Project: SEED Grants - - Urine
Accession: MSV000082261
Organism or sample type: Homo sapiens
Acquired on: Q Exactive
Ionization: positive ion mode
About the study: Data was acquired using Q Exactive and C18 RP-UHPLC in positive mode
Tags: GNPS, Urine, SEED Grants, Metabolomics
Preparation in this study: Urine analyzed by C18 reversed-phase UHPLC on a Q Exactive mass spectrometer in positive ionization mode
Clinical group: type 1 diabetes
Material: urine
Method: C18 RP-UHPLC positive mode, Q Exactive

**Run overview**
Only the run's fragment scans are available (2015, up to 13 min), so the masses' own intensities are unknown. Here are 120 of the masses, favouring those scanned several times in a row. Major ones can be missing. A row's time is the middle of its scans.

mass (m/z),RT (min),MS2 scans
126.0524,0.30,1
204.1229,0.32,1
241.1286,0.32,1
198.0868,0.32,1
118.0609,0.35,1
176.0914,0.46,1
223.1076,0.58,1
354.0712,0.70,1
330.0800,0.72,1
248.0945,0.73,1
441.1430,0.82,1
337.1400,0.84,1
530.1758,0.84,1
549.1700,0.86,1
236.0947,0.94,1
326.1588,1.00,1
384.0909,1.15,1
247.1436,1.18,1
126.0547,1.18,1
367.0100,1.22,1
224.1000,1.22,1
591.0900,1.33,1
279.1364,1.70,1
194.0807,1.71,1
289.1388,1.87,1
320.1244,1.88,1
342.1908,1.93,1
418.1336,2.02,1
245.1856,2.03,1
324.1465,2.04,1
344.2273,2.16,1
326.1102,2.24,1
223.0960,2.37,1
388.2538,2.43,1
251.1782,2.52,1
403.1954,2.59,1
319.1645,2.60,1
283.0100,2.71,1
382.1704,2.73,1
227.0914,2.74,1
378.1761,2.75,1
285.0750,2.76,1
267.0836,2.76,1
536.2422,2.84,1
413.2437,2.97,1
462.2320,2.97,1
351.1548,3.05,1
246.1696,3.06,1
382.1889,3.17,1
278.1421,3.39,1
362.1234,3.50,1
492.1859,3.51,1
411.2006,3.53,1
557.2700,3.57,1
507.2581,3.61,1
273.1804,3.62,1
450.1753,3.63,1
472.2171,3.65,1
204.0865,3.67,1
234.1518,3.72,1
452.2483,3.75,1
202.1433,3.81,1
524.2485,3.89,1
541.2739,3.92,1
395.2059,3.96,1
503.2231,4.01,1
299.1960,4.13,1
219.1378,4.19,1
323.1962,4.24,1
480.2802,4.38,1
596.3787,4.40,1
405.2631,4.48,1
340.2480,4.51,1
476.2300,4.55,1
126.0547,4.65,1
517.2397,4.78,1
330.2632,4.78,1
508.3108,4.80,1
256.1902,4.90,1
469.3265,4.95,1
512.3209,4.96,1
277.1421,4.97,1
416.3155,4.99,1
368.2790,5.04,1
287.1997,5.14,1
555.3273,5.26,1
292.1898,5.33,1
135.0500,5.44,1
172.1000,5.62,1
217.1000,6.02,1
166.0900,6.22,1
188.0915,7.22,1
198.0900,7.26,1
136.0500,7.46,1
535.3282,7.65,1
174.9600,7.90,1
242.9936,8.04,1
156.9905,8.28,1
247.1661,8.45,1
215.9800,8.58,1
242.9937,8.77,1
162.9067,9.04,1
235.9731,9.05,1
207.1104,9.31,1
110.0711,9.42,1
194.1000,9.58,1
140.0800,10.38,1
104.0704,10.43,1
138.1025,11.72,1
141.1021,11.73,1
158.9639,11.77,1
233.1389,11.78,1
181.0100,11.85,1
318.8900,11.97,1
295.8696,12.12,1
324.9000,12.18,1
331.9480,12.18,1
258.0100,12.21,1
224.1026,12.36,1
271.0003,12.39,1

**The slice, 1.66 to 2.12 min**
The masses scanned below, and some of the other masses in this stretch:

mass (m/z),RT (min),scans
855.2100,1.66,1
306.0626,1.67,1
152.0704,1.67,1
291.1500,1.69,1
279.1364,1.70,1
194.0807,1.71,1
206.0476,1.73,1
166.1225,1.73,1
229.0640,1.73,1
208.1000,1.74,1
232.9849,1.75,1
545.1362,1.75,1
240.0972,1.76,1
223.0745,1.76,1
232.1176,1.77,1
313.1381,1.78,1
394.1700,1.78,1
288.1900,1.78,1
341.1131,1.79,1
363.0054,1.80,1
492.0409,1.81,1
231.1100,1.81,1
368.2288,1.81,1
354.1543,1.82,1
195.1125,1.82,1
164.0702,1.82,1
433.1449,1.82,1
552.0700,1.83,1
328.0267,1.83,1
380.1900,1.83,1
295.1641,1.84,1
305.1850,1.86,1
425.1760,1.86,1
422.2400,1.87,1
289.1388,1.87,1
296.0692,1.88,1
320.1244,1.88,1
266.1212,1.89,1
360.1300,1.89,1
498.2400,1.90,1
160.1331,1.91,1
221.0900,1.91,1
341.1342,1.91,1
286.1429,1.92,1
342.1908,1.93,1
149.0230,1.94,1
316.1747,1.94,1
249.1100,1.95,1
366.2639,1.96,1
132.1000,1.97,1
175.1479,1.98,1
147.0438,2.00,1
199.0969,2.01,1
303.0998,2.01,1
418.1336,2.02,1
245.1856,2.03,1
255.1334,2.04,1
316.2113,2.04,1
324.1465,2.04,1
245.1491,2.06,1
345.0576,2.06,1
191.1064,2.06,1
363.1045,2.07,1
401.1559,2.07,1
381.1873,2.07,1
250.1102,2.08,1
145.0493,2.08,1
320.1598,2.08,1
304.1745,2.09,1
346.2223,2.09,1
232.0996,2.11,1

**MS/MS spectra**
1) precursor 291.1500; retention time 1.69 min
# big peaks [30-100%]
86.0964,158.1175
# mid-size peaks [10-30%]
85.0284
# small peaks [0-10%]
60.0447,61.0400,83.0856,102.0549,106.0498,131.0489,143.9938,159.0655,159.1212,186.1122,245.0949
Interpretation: Fragments with one fitting formula: 158.1175 C8H16NO2+, 106.0498 C3H8NO3+, 86.0964 C5H12N+, 85.0284 C4H5O2+. No confident formula. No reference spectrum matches.

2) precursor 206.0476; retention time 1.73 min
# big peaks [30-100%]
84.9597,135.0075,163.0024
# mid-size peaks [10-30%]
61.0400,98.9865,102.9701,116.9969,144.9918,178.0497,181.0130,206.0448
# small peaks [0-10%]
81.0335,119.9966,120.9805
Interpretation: Tentative composition C7H12NO4S+. Another ion of the same compound would help confirm this. Much of the strong signal is not assigned to this ion.

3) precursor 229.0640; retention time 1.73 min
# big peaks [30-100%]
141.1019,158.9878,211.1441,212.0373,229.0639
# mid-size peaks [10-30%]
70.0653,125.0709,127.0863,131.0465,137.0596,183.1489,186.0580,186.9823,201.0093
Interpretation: Tentative composition C9H13N2O3S+. This spectrum alone may not be enough to confirm it.
Fragment ions:
- 229.0639: C9H13N2O3S+ precursor
- 212.0373: C9H10NO3S+ (NH3 lost)
- 186.0580: C8H12NO2S+ (HNCO lost)
- 141.1019: C7H13N2O+ (C2O2S lost)
- 137.0596: C8H9O2+ (CH4N2OS lost)
- 127.0863: C6H11N2O+
- 125.0709: C6H9N2O+
- 70.0653: C4H8N+

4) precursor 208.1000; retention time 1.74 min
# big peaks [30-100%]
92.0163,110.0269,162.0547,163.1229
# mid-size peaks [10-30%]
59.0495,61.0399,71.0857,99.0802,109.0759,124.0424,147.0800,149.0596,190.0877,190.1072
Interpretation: Ion C8H18NO3S+, likely [M+H]+ of C8H17NO3S; structure open.
Fragment ions:
- 124.0424: C3H10NO2S+ (C5H8O lost)
- 110.0269: C2H8NO2S+ (C6H10O lost)
- 99.0802: C6H11O+
- 92.0163: C2H6NOS+
- 71.0857: C5H11+
- 59.0495: C3H7O+

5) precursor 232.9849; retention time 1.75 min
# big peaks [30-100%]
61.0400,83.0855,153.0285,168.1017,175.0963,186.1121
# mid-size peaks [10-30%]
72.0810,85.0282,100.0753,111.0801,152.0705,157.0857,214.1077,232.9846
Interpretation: Mass differences fit SO3 to 153.0285. Fragments with one fitting formula: 85.0282 C4H5O2+. No confident formula. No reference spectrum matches.

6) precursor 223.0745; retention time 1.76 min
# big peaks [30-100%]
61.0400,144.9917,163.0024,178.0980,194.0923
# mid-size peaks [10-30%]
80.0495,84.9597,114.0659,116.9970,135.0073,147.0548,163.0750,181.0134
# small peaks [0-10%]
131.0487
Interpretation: Tentative composition C7H15N2O4S+. A better scan would help confirm this. Much of the strong signal is not assigned to this ion.

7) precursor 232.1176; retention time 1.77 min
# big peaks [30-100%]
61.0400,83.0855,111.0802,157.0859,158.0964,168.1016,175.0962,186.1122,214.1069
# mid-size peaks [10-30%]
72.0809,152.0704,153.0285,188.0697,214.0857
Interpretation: [M+H]+ of C10H17NO5, probably Suberyl glycine, O=C(O)CCCCCCC(=O)NCC(=O)O. Class: Carboxylic acids and derivatives.
Fragment ions:
- 214.1069: C10H16NO4+ (H2O lost)
- 186.1122: C9H16NO3+ (CH2O2 lost)
- 175.0962: C8H15O4+ (C2H3NO lost)
- 168.1016: C9H14NO2+ (CH2O2 + H2O lost)
- 157.0859: C8H13O3+ (*C(=O)CCCCCCC(=O)O)
- 152.0704: C8H10NO2+
- 111.0802: C7H11O+
- 83.0855: C6H11+
- 72.0809: C4H10N+
Candidates for C10H17NO5 [M+H]+, with the chance of each:
- Suberyl glycine, O=C(O)CCCCCCC(=O)NCC(=O)O (0.72)
- something else (0.28)

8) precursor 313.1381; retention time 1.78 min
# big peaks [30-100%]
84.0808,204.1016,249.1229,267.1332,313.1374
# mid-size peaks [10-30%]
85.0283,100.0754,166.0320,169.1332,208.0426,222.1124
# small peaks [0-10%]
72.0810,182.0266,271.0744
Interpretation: Tentative composition C14H21N2O6+. A better scan would help confirm this.
Fragment ions:
- 313.1374: C14H21N2O6+ precursor
- 267.1332: C13H19N2O4+ (CH2O2 lost)
- 249.1229: C13H17N2O3+ (CH2O2 + H2O lost)
- 222.1124: C12H16NO3+ (C2H5NO3 lost)
- 204.1016: C12H14NO2+
- 169.1332: C9H17N2O+
- 100.0754: C5H10NO+
- 85.0283: C4H5O2+
- 84.0808: C5H10N+
- 72.0810: C4H10N+

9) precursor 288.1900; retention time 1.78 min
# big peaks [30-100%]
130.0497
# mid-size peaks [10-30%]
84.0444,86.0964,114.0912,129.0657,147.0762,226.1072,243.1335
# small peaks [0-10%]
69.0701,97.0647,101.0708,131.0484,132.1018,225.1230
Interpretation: Probably FA 8:1 amide of glutamine, C13H22N2O4, as [M+NH4]+.
Fragment ions:
- 243.1335: C11H19N2O4+ (C2H7N lost)
- 225.1230: C11H17N2O3+
- 147.0762: C5H11N2O3+
- 132.1018: C6H14NO2+
- 131.0484: C9H7O+
- 130.0497: C5H8NO3+
- 129.0657: C5H9N2O2+
- 114.0912: C6H12NO+
- 101.0708: C4H9N2O+
- 97.0647: C6H9O+
- 86.0964: C5H12N+
- 84.0444: C4H6NO+
- 69.0701: C5H9+

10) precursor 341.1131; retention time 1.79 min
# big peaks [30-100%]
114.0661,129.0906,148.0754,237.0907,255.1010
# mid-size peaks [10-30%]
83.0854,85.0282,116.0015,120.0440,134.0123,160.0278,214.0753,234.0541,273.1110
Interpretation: Reads as metal adduct ion.

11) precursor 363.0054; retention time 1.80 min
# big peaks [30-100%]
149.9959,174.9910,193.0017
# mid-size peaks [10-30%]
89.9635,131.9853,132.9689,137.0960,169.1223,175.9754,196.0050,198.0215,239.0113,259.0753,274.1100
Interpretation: Fragments with one fitting formula: 137.0960 C9H13O+. No confident formula. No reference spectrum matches.

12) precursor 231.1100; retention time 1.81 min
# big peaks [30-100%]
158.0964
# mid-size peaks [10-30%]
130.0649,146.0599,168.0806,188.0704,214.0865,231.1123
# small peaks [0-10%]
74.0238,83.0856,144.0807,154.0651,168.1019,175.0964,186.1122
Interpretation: Fragments with one fitting formula: 74.0238 C2H4NO2+. Formula candidates: C11H16N2NaO2+, score 0.09. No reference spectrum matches.

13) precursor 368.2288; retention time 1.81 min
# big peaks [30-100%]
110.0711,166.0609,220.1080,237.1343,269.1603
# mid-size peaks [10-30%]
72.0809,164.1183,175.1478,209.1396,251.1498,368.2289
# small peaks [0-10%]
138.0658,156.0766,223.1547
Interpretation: Tentatively CC(C)CC(NC(=O)C(Cc1cnc[nH]1)NC(=O)C(N)C(C)C)C(=O)O or a related isomer (C17H29N5O4, [M+H]+).
Fragment ions:
- 368.2289: C17H30N5O4+ precursor
- 269.1603: C12H21N4O3+ (C5H9NO lost)
- 251.1498: C12H19N4O2+
- 237.1343: C11H17N4O2+
- 223.1547: C11H19N4O+
- 220.1080: C11H14N3O2+
- 209.1396: C10H17N4O+
- 175.1478: C13H19+
- 166.0609: C7H8N3O2+
- 164.1183: C9H14N3+
- 156.0766: C6H10N3O2+
- 138.0658: C6H8N3O+
- 110.0711: C5H8N3+
- 72.0809: C4H10N+
Candidates for C17H29N5O4 [M+H]+, with the chance of each:
- CCC(C)C(NC(=O)C(Cc1cnc[nH]1)NC(=O)C(N)C(C)C)C(=O)O (0.12)
- CC(C)CC(NC(=O)C(Cc1cnc[nH]1)NC(=O)C(N)C(C)C)C(=O)O (0.12)
- something else (0.76)

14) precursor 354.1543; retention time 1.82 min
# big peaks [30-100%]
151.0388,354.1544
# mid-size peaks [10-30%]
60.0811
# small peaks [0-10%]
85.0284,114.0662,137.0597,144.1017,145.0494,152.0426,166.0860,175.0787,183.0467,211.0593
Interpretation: Ion C17H24NO7+, likely [M+H]+ of C17H23NO7; structure open.
Fragment ions:
- 354.1544: C17H24NO7+ precursor
- 151.0388: C8H7O3+
- 144.1017: C7H14NO2+
- 85.0284: C4H5O2+
- 60.0811: C3H10N+
Candidates for C17H23NO7 [M+H]+, with the chance of each:
- COc1cc(C(=O)CC(=O)OC(CC(=O)[O-])C[N+](C)(C)C)ccc1O (in silico) (0.19)
- something else (0.81)

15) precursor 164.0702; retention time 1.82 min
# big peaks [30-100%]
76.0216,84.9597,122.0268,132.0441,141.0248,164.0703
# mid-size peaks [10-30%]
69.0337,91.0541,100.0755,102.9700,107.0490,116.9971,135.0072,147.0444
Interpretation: Tentative composition C9H10NO2+.

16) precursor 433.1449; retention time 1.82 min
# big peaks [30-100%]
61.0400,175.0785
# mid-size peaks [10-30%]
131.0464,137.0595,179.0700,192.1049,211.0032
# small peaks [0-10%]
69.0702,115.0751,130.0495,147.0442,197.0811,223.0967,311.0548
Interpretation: Fragments with one fitting formula: 115.0751 C6H11O2+. Formula candidates: C18H29N2O6S2+, score 0.20. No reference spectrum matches.

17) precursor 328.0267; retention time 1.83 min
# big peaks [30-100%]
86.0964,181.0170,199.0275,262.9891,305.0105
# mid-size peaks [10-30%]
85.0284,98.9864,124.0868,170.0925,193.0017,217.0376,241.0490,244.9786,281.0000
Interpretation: Reads as metal adduct ion.

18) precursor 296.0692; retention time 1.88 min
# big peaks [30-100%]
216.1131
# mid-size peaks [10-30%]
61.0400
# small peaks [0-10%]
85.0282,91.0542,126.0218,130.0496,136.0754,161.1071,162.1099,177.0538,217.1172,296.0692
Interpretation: Ion C12H14N3O4S+, likely [M+H]+ of C12H13N3O4S; structure open.
Fragment ions:
- 296.0692: C12H14N3O4S+ precursor
- 216.1131: C12H14N3O+ (SO3 lost)
- 161.1071: C10H13N2+
Candidates for C12H13N3O4S [M+H]+, with the chance of each:
- CN(C)c1ccc(-c2cccc(OS(=O)(=O)O)c2)nn1 (in silico) (0.10)
- (2-anilino-4,6-dimethylpyrimidin-5-yl) hydrogen sulfate, Cc1nc(Nc2ccccc2)nc(C)c1OS(=O)(=O)O (0.03)
- something else (0.87)

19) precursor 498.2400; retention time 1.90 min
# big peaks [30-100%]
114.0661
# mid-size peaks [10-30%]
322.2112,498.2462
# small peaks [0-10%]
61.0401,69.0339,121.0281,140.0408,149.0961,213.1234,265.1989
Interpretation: Fragments with one fitting formula: 149.0961 C10H13O+, 114.0661 C4H8N3O+. Formula candidates: C18H36N5O11+, score 0.21. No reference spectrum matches.

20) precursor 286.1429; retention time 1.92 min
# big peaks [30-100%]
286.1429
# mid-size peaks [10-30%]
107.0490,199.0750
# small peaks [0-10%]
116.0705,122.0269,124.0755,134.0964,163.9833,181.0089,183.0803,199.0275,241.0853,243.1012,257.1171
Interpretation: Ion C17H20NO3+, likely [M+H]+ of C17H19NO3; structure open.
Fragment ions:
- 286.1429: C17H20NO3+ precursor
- 257.1171: C16H17O3+ (CH3N lost)
- 243.1012: C15H15O3+ (C2H5N lost)
- 241.0853: C15H13O3+ (C2H7N lost)
- 199.0750: C13H11O2+ (C4H9NO lost)
- 183.0803: C13H11O+
- 134.0964: C9H12N+
- 124.0755: C7H10NO+
- 116.0705: C5H10NO2+
- 107.0490: C7H7O+

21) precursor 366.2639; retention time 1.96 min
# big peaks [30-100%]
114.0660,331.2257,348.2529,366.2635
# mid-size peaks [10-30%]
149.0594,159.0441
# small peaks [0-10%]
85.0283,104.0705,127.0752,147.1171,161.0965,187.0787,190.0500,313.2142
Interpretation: Tentative composition C21H36NO4+.
Fragment ions:
- 366.2635: C21H36NO4+ precursor
- 348.2529: C21H34NO3+ (H2O lost)
- 331.2257: C21H31O3+ (H2O + NH3 lost)
- 161.0965: C11H13O+
- 159.0441: C10H7O2+
- 149.0594: C9H9O2+
- 147.1171: C11H15+
- 127.0752: C7H11O2+
- 85.0283: C4H5O2+

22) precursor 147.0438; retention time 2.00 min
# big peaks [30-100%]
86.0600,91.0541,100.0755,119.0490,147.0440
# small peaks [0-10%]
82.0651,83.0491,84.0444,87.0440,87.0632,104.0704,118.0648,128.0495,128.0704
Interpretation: The ion is C9H7O2+.

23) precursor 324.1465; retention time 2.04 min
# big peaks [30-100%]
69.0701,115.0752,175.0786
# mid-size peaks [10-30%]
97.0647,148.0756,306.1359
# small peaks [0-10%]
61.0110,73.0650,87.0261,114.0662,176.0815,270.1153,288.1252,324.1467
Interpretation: Ion C13H26NO6S+; neutral C13H25NO6S, RDBE 2; structure open.
Fragment ions:
- 324.1467: C13H26NO6S+ precursor
- 306.1359: C13H24NO5S+ (H2O lost)
- 288.1252: C13H22NO4S+ (2 H2O lost)
- 270.1153: C13H20NO3S+ (3 H2O lost)
- 175.0786: C8H15O2S+
- 148.0756: C9H10NO+
- 115.0752: C6H11O2+
- 97.0647: C6H9O+
- 73.0650: C4H9O+
- 69.0701: C5H9+
- 61.0110: C2H5S+

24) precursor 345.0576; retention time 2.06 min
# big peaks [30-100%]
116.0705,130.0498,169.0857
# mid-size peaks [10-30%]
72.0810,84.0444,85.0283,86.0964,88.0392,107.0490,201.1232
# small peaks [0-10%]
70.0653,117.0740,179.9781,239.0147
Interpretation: Fragments with one fitting formula: 130.0498 C5H8NO3+, 116.0705 C5H10NO2+, 107.0490 C7H7O+, 88.0392 C3H6NO2+, 86.0964 C5H12N+, 85.0283 C4H5O2+, 84.0444 C4H6NO+, 72.0810 C4H10N+, 70.0653 C4H8N+. Formula candidates: C13H17N2O5S2+, score 0.10. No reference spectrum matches.

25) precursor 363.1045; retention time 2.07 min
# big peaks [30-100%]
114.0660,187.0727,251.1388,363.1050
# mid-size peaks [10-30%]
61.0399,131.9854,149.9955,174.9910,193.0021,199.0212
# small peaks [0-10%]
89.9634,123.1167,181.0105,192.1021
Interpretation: Ion C16H20NaO8+, likely [M+Na]+ of C16H20O8; structure open.

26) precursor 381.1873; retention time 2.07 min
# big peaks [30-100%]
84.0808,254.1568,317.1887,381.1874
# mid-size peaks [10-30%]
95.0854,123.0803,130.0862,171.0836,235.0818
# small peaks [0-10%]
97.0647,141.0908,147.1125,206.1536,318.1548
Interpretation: Fragments with one fitting formula: 147.1125 C6H15N2O2+, 141.0908 C8H13O2+, 130.0862 C6H12NO2+, 123.0803 C8H11O+, 97.0647 C6H9O+, 95.0854 C7H11+, 84.0808 C5H10N+. Formula candidates: C16H33N2O4S2+, score 0.44. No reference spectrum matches.

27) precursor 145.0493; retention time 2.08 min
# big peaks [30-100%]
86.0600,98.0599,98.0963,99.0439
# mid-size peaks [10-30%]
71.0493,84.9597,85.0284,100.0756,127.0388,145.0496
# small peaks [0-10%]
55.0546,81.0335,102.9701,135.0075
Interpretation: The ion is C6H9O4+.

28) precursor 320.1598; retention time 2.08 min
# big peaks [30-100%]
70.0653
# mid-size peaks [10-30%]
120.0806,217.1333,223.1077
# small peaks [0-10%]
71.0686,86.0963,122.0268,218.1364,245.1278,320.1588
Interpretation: Likely Pro-Phe-Gly, O=C(O)CNC(=O)C(Cc1ccccc1)NC(=O)C1CCCN1 or a close isomer (C16H21N3O4, [M+H]+). Class: Polypeptides.
Fragment ions:
- 320.1588: C16H22N3O4+ precursor
- 245.1278: C14H17N2O2+ (C2H5NO2 lost)
- 223.1077: C11H15N2O3+ (C5H7NO lost)
- 217.1333: C13H17N2O+
- 120.0806: C8H10N+
- 70.0653: C4H8N+

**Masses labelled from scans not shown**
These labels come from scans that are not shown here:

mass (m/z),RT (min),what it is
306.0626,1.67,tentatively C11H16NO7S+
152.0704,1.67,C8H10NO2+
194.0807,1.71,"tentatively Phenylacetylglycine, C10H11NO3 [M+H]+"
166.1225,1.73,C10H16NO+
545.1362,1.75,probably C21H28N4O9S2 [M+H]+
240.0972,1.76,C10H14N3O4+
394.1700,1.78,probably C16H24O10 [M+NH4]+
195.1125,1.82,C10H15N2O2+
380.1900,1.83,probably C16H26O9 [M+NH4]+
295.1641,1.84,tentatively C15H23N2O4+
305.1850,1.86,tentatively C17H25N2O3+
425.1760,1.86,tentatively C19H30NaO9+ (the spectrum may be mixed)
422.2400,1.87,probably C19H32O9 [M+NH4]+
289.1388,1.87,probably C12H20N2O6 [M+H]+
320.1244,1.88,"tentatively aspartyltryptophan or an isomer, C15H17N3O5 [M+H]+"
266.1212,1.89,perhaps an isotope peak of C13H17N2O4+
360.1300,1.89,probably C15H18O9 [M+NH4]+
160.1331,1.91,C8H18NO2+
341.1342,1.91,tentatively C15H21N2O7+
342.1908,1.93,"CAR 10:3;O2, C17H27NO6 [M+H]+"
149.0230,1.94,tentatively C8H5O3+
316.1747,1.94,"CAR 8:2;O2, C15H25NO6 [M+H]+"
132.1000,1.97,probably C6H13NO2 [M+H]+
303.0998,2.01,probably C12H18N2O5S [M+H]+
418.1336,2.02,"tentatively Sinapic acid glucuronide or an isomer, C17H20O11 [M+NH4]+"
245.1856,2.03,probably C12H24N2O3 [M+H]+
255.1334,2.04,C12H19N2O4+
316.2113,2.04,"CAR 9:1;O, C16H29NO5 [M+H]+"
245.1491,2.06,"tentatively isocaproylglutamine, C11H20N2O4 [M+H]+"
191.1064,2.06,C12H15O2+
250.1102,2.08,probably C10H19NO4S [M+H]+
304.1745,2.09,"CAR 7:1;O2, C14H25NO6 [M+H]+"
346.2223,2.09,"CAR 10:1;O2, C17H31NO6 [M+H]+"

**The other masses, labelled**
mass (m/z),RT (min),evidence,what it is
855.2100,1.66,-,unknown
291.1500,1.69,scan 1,unknown
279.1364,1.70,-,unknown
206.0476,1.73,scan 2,tentatively C7H12NO4S+ (the spectrum may be mixed)
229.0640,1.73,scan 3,tentatively C9H13N2O3S+
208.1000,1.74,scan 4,probably C8H17NO3S [M+H]+
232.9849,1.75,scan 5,unknown
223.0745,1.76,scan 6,tentatively C7H15N2O4S+ (the spectrum may be mixed)
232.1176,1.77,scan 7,"likely Suberyl glycine, C10H17NO5 [M+H]+"
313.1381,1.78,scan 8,tentatively C14H21N2O6+
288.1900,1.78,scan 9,"likely FA 8:1 amide of glutamine, C13H22N2O4 [M+NH4]+"
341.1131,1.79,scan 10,probably a metal adduct ion
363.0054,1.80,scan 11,unknown
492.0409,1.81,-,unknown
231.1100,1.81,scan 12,unknown
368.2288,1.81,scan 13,"tentatively CC(C)CC(NC(=O)C(Cc1cnc[nH]1)NC(=O)C(N)C(C)C)C(=O)O or an isomer, C17H29N5O4 [M+H]+"
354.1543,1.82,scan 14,probably C17H23NO7 [M+H]+
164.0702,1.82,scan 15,tentatively C9H10NO2+
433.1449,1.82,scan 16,unknown
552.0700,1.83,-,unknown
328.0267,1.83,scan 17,probably a metal adduct ion
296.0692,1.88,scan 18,probably C12H13N3O4S [M+H]+
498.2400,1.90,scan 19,unknown
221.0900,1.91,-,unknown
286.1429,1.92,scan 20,probably C17H19NO3 [M+H]+
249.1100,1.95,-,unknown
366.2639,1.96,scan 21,tentatively C21H36NO4+
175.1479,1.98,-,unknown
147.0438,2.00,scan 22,probably C9H7O2+
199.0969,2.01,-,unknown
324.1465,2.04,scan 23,C13H26NO6S+
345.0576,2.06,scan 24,unknown
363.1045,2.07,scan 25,probably C16H20O8 [M+Na]+
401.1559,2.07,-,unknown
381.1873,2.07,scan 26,unknown
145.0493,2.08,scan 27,probably C6H9O4+
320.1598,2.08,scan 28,"likely Pro-Phe-Gly or an isomer, C16H21N3O4 [M+H]+"
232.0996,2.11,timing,probably [M+H-H2O]+ of the molecule that gives 250.1102 (C10H19NO4S)

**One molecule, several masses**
- At 2.08 min, 2 masses probably come from one molecule, C10H19NO4S: 250.1102 [M+H]+ and 232.0996 [M+H-H2O]+.